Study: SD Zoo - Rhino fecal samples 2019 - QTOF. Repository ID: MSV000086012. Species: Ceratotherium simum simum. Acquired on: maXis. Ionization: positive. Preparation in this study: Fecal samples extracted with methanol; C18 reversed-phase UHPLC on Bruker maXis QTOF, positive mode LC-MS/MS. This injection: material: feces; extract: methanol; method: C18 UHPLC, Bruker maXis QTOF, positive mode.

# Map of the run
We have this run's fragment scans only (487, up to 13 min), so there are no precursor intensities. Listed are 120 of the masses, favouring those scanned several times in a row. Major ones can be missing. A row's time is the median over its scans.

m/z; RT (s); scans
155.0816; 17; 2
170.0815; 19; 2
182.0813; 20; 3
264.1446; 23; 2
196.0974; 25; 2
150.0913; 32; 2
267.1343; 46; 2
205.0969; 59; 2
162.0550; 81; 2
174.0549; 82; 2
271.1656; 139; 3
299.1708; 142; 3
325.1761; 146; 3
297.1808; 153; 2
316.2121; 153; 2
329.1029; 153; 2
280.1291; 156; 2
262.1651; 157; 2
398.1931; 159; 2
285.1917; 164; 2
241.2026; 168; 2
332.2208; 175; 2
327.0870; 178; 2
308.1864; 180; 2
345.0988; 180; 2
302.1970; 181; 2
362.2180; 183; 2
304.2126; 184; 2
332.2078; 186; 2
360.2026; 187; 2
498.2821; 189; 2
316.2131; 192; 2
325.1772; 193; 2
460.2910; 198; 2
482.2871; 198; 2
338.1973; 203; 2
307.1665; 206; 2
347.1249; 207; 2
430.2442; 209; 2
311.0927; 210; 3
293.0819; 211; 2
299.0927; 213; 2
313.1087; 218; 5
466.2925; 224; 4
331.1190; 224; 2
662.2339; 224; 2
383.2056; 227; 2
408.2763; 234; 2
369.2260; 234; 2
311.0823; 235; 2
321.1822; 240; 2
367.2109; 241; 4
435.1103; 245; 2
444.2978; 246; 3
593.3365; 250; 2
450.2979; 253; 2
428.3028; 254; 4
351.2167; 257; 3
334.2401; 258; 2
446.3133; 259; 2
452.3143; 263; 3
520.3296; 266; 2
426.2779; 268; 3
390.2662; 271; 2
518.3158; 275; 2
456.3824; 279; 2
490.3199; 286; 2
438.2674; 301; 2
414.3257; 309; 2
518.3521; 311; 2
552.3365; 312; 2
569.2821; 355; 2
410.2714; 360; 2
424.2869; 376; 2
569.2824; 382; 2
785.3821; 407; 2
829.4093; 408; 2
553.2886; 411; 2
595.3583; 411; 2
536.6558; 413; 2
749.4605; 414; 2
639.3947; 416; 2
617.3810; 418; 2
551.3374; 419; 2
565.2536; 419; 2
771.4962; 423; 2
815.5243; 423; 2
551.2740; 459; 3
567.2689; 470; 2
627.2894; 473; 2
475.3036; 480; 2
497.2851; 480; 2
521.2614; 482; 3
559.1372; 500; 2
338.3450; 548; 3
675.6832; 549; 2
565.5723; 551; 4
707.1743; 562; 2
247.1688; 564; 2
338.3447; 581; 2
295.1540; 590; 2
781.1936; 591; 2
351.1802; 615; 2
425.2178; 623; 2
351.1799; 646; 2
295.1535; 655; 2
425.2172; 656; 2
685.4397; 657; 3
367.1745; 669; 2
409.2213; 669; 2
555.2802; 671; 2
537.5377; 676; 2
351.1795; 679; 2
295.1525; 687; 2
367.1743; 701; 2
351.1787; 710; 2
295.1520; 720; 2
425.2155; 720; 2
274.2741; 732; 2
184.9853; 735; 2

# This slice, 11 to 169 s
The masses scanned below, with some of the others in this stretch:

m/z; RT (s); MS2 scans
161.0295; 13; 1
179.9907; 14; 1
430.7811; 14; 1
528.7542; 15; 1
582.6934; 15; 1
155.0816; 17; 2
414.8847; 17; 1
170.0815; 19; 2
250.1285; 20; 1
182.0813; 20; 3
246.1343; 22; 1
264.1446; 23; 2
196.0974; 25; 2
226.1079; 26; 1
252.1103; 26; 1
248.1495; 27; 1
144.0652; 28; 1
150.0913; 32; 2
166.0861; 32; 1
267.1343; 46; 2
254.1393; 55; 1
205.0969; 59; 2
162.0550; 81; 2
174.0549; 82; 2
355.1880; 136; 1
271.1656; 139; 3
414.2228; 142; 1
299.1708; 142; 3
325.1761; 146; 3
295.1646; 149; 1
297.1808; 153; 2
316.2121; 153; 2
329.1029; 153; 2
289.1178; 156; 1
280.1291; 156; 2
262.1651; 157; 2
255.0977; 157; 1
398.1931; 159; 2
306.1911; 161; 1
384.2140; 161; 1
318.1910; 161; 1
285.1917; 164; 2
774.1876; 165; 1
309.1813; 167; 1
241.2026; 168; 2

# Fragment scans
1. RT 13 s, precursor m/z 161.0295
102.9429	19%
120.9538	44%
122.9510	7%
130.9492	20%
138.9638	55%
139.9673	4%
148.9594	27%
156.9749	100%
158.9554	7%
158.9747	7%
Likely inorganic or metal-containing ion. (p = 0.80)

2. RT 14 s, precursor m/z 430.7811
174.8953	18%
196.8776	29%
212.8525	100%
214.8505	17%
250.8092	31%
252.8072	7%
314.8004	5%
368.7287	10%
Likely inorganic or metal-containing ion. (p = 0.80)

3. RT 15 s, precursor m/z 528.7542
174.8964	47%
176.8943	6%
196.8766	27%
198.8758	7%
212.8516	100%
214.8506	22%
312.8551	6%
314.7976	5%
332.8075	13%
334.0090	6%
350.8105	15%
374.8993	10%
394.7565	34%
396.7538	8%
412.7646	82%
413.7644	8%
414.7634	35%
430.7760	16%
Likely inorganic or metal-containing ion. (p = 0.80)

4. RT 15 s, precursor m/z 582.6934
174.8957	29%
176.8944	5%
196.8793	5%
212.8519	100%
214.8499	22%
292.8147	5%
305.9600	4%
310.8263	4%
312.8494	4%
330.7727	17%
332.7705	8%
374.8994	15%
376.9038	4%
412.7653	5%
Likely inorganic or metal-containing ion. (p = 0.80)

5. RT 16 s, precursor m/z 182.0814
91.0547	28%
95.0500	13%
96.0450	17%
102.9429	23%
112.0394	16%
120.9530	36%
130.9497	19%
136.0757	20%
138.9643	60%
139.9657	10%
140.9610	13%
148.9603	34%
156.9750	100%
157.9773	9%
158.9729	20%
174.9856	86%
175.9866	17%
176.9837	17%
Likely formula C9H11NO3 ([M+H]+, ion C9H12NO3+). Some main peaks are unassigned, so the spectrum may be mixed.

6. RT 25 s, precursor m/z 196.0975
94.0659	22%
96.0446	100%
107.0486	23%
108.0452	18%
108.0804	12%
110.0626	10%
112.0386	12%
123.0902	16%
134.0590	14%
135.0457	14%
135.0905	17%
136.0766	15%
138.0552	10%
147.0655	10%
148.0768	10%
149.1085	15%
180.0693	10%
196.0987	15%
Best ion formula, uncertain: C10H14NO3+. (p = 0.86).
Peak assignments:
  m/z 94.0659 C6H8N+
  m/z 96.0446 C5H6NO+
  m/z 107.0486 C7H7O+ (C3H7NO2 lost)
  m/z 108.0452 C6H6NO+ (C4H8O2 lost)
  m/z 108.0804 C7H10N+ (C3H4O3 lost)
  m/z 112.0386 C5H6NO2+ (C5H8O lost)
  m/z 134.0590 C8H8NO+ (C2H6O2 lost)
  m/z 135.0457 C8H7O2+ (C2H7NO lost)
  m/z 136.0766 C8H10NO+ (C2H4O2 lost)
  m/z 138.0552 C7H8NO2+ (C3H6O lost)
  m/z 148.0768 C9H10NO+ (CH4O2 lost)
  m/z 196.0987 C10H14NO3+ precursor

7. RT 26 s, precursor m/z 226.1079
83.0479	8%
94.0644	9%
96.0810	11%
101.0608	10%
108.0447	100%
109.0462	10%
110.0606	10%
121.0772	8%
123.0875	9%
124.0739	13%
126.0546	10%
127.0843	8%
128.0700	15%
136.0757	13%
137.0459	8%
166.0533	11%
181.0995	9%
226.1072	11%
Likely formula C11H15NO4 ([M+H]+, ion C11H16NO4+). (p = 0.79).
Peak assignments:
  m/z 83.0479 C5H7O+
  m/z 94.0644 C6H8N+
  m/z 96.0810 C6H10N+
  m/z 101.0608 C5H9O2+
  m/z 108.0447 C6H6NO+
  m/z 110.0606 C6H8NO+
  m/z 126.0546 C6H8NO2+
  m/z 128.0700 C6H10NO2+ (C5H6O2 lost)
  m/z 136.0757 C8H10NO+ (C3H6O3 lost)
  m/z 226.1072 C11H16NO4+ precursor

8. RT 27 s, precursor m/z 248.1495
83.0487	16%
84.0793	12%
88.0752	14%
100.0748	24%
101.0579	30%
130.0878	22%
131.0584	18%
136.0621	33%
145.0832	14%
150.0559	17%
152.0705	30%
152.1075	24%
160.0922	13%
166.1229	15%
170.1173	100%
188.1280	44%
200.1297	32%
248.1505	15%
Best ion formula, uncertain: C11H22NO5+. (p = 0.59).
Peak assignments:
  m/z 83.0487 C5H7O+
  m/z 88.0752 C4H10NO+
  m/z 100.0748 C5H10NO+
  m/z 130.0878 C6H12NO2+
  m/z 150.0559 C8H8NO2+
  m/z 152.0705 C8H10NO2+
  m/z 152.1075 C9H14NO+
  m/z 166.1229 C10H16NO+
  m/z 170.1173 C9H16NO2+ (C2H6O3 lost)
  m/z 188.1280 C9H18NO3+ (C2H4O2 lost)
  m/z 200.1297 C10H18NO3+ (CH4O2 lost)
  m/z 248.1505 C11H22NO5+ precursor

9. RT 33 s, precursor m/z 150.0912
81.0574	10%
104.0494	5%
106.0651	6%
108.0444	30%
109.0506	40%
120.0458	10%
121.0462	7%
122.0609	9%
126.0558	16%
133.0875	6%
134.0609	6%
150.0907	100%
The ion is C9H12NO+. (p = 0.99).
Peak assignments:
  m/z 104.0494 C7H6N+ (C2H6O lost)
  m/z 106.0651 C7H8N+ (C2H4O lost)
  m/z 108.0444 C6H6NO+ (C3H6 lost)
  m/z 120.0458 C7H6NO+ (C2H6 lost)
  m/z 122.0609 C7H8NO+ (C2H4 lost)
  m/z 134.0609 C8H8NO+ (CH4 lost)
  m/z 150.0907 C9H12NO+ precursor

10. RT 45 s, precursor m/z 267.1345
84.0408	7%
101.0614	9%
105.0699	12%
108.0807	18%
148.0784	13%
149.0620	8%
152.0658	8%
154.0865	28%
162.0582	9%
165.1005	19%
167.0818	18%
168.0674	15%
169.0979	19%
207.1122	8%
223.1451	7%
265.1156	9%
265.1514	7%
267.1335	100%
Best ion formula, uncertain: C13H19N2O4+. This spectrum alone may not be enough to confirm it. (p = 0.65).
Peak assignments:
  m/z 105.0699 C8H9+
  m/z 108.0807 C7H10N+
  m/z 154.0865 C8H12NO2+
  m/z 167.0818 C8H11N2O2+
  m/z 169.0979 C8H13N2O2+ (C5H6O2 lost)
  m/z 207.1122 C11H15N2O2+ (C2H4O2 lost)
  m/z 223.1451 C12H19N2O2+ (CO2 lost)
  m/z 267.1335 C13H19N2O4+ precursor

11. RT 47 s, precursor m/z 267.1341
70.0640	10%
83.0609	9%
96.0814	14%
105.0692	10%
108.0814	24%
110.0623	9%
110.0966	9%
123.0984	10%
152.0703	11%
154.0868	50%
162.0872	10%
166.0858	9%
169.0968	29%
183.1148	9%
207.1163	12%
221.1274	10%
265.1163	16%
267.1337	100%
Best ion formula, uncertain: C13H19N2O4+. (p = 0.58).
Peak assignments:
  m/z 70.0640 C4H8N+
  m/z 83.0609 C4H7N2+
  m/z 96.0814 C6H10N+
  m/z 105.0692 C8H9+
  m/z 108.0814 C7H10N+
  m/z 110.0966 C7H12N+
  m/z 152.0703 C8H10NO2+
  m/z 154.0868 C8H12NO2+
  m/z 166.0858 C9H12NO2+
  m/z 169.0968 C8H13N2O2+ (C5H6O2 lost)
  m/z 221.1274 C12H17N2O2+ (CH2O2 lost)
  m/z 267.1337 C13H19N2O4+ precursor

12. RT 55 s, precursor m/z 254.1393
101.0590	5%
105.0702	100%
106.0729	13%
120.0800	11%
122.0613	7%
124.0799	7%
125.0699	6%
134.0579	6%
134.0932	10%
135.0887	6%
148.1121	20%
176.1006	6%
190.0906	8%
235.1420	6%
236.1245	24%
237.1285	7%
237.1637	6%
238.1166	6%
Likely formula C13H19NO4 ([M+H]+, ion C13H20NO4+). (p = 0.88).
Peak assignments:
  m/z 101.0590 C5H9O2+
  m/z 105.0702 C8H9+
  m/z 120.0800 C8H10N+
  m/z 122.0613 C7H8NO+
  m/z 148.1121 C10H14N+

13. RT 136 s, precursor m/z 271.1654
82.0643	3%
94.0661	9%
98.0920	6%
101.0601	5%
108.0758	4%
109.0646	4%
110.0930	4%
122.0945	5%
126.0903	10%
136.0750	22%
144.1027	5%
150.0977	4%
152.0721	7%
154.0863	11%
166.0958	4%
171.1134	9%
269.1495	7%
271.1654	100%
Likely formula C13H22N2O4 ([M+H]+, ion C13H23N2O4+). (p = 0.73).
Candidates for C13H22N2O4 [M+H]+, with the chance of each:
  O=C(O)CCCCN=CCC=NCCCCC(=O)O (in silico) 10%
  none of these 90%
Peak assignments:
  m/z 82.0643 C5H8N+
  m/z 94.0661 C6H8N+
  m/z 101.0601 C5H9O2+
  m/z 109.0646 C7H9O+
  m/z 126.0903 C7H12NO+
  m/z 136.0750 C8H10NO+
  m/z 144.1027 C7H14NO2+
  m/z 152.0721 C8H10NO2+
  m/z 154.0863 C8H12NO2+
  m/z 171.1134 C8H15N2O2+
  m/z 271.1654 C13H23N2O4+ precursor

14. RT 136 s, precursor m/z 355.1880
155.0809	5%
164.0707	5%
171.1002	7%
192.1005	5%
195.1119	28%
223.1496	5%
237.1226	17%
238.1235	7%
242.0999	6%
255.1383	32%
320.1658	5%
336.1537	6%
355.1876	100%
Formula: undetermined. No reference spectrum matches.

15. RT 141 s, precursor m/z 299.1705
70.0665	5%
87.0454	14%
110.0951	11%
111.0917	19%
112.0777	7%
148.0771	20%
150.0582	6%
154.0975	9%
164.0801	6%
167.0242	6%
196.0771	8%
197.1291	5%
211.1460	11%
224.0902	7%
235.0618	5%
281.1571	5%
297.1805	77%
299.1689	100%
Low-mass fragments fit 111.0917 C6H11N2+, 87.0454 C4H7O2+, 70.0665 C4H8N+. Formula: undetermined. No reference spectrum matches.

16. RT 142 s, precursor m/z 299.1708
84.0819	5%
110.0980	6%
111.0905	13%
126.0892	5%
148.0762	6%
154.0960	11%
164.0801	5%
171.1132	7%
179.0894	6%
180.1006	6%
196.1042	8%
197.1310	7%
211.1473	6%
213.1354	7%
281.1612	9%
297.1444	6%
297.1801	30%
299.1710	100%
Precursor loses H2O to 281.1612. Low-mass fragments fit 110.0980 C7H12N+, 84.0819 C5H10N+. Often a marker: 84.0819 (lysine or pipecolate immonium); isomers are possible. Formula: undetermined. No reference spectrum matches.

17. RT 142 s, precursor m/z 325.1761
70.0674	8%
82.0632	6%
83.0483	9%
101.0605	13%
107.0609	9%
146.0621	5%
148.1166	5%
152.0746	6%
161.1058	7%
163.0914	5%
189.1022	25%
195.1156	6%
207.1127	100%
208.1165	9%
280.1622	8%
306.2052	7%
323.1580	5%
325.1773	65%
Candidate ion formulas, none certain: C16H25N2O5+ 0.30. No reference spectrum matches.

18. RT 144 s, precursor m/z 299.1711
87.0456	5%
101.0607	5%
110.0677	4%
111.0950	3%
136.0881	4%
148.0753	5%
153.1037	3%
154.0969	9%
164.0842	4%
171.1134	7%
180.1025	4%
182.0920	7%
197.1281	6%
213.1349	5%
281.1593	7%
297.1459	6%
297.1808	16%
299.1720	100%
Precursor loses H2O to 281.1593. Low-mass fragments fit 153.1037 C8H13N2O+, 87.0456 C4H7O2+. Formula: undetermined. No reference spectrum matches.

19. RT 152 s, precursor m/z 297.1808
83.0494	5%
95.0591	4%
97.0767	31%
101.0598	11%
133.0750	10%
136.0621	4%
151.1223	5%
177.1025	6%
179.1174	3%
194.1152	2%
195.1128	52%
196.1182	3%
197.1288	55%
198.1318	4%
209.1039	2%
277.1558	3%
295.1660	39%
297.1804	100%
Best ion formula, uncertain: C15H25N2O4+. (p = 0.80).
Peak assignments:
  m/z 83.0494 C5H7O+
  m/z 95.0591 C5H7N2+
  m/z 97.0767 C5H9N2+
  m/z 101.0598 C5H9O2+
  m/z 133.0750 C8H9N2+
  m/z 136.0621 C4H10NO4+
  m/z 151.1223 C9H15N2+
  m/z 177.1025 C10H13N2O+
  m/z 179.1174 C10H15N2O+
  m/z 195.1128 C10H15N2O2+
  m/z 197.1288 C10H17N2O2+
  m/z 297.1804 C15H25N2O4+ precursor

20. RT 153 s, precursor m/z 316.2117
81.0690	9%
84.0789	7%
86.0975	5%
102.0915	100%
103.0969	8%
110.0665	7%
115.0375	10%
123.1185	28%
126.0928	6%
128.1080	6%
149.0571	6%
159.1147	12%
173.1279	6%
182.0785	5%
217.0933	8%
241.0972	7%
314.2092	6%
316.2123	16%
Likely formula C16H29NO5 ([M+H]+, ion C16H30NO5+). A better scan would help confirm this. (p = 0.85).
Candidates for C16H29NO5 [M+H]+, with the chance of each:
  COC(=O)CCC(=O)OCCN1C(C)(C)CC(O)CC1(C)C 9%
  CC1(C)CC(OC(=O)CCCC(=O)O)CC(C)(C)N1CCO (in silico) 3%
  none of these 88%
Peak assignments:
  m/z 81.0690 C6H9+
  m/z 86.0975 C5H12N+
  m/z 102.0915 C5H12NO+
  m/z 126.0928 C7H12NO+
  m/z 128.1080 C7H14NO+

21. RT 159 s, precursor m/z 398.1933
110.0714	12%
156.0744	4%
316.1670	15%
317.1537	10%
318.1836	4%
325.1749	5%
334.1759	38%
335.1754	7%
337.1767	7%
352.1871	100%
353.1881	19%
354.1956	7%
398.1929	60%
Best ion formula, uncertain: C18H28N3O7+. (p = 0.64).
Peak assignments:
  m/z 110.0714 C5H8N3+
  m/z 316.1670 C17H22N3O3+
  m/z 318.1836 C17H24N3O3+ (CH4O4 lost)
  m/z 325.1749 C16H25N2O5+ (C2H3NO2 lost)
  m/z 334.1759 C17H24N3O4+ (CH2O2 + H2O lost)
  m/z 337.1767 C17H25N2O5+ (CH3NO2 lost)
  m/z 352.1871 C17H26N3O5+ (CH2O2 lost)
  m/z 398.1929 C18H28N3O7+ precursor

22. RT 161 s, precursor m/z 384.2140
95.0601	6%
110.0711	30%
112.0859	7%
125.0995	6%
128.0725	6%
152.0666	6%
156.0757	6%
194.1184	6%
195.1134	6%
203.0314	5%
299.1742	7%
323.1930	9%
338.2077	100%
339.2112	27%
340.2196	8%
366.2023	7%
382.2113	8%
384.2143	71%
Precursor loses CH2O2 to 338.2077. Candidate ion formulas, none certain: C18H30N3O6+ 0.64. The first would be C18H29N3O6 as [M+H]+. Assuming C18H30N3O6+: assigned ions: 366.2023 C18H28N3O5+, 338.2077 C17H28N3O4+, 203.0314 C6H7N2O6+, 195.1134 C10H15N2O2+, 194.1184 C11H16NO2+, 156.0757 C6H10N3O2+, 152.0666 C3H10N3O4+, 112.0859 C5H10N3+, 110.0711 C5H8N3+, 95.0601 C5H7N2+. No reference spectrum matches. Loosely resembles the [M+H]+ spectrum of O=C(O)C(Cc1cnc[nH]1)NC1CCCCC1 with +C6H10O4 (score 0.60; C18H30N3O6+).

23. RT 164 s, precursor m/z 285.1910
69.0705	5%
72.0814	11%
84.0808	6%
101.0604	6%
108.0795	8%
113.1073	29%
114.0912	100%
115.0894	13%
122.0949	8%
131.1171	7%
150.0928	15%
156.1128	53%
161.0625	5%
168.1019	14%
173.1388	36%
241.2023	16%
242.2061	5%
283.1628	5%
Precursor loses CO2 to 241.2023. Low-mass fragments fit 173.1388 C7H17N4O+, 113.1073 C6H13N2+, 84.0808 C5H10N+, 72.0814 C4H10N+. Formula: undetermined. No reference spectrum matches.

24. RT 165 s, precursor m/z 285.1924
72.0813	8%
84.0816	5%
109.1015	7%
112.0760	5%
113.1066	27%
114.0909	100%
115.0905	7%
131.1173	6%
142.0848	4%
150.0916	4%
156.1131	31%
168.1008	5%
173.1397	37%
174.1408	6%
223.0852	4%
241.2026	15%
Precursor loses CO2 to 241.2026. Low-mass fragments fit 113.1066 C6H13N2+, 109.1015 C8H13+, 72.0813 C4H10N+. Candidate ion formulas, none certain: C13H25N4O3+ 0.26. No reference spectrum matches.

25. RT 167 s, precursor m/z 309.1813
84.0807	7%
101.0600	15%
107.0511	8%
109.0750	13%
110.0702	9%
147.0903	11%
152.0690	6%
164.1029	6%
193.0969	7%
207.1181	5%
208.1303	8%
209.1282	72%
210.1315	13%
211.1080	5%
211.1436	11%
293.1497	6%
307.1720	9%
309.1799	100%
Best ion formula, uncertain: C16H25N2O4+. A better scan would help confirm this. (p = 0.70).
Peak assignments:
  m/z 84.0807 C5H10N+
  m/z 101.0600 C5H9O2+
  m/z 109.0750 C6H9N2+
  m/z 193.0969 C10H13N2O2+
  m/z 209.1282 C11H17N2O2+
  m/z 211.1080 C10H15N2O3+ (C6H10O lost)
  m/z 211.1436 C11H19N2O2+ (C5H6O2 lost)
  m/z 293.1497 C15H21N2O4+ (CH4 lost)
  m/z 309.1799 C16H25N2O4+ precursor

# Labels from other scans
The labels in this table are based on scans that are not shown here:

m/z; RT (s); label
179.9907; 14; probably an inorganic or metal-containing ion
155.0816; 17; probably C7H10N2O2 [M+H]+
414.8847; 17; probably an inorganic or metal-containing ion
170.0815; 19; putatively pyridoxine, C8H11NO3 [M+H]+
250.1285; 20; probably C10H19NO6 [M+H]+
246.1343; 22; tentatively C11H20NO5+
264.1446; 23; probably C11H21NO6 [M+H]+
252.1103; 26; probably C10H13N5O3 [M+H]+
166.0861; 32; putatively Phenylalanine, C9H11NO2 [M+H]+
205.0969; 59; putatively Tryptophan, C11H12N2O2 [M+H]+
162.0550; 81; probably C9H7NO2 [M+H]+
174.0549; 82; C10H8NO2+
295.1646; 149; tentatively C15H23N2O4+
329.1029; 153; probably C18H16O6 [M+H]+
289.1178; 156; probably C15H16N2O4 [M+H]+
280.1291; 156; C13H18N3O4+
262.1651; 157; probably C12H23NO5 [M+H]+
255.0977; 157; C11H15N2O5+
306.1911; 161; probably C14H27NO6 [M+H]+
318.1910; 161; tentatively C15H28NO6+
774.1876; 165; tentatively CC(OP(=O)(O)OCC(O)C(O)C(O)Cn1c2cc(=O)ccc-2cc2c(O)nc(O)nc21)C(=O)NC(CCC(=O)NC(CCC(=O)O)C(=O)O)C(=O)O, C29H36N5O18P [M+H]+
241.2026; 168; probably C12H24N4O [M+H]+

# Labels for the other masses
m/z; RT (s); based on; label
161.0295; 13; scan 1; probably an inorganic or metal-containing ion
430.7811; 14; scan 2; probably an inorganic or metal-containing ion
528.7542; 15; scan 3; probably an inorganic or metal-containing ion
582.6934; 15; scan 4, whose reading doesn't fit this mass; unknown
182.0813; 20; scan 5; probably C9H11NO3 [M+H]+ (the spectrum may be mixed)
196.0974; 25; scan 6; tentatively C10H14NO3+
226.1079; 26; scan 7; probably C11H15NO4 [M+H]+
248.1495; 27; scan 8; tentatively C11H22NO5+
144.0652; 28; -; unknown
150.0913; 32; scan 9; C9H12NO+
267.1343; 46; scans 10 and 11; tentatively C13H19N2O4+
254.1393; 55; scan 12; probably C13H19NO4 [M+H]+
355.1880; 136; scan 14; unknown
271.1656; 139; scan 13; probably C13H22N2O4 [M+H]+
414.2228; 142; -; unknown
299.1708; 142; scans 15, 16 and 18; unknown
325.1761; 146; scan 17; unknown
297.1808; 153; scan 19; tentatively C15H25N2O4+
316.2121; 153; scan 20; probably C16H29NO5 [M+H]+
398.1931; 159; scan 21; tentatively C18H28N3O7+
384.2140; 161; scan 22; unknown
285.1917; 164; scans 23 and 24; unknown
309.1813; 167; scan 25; tentatively C16H25N2O4+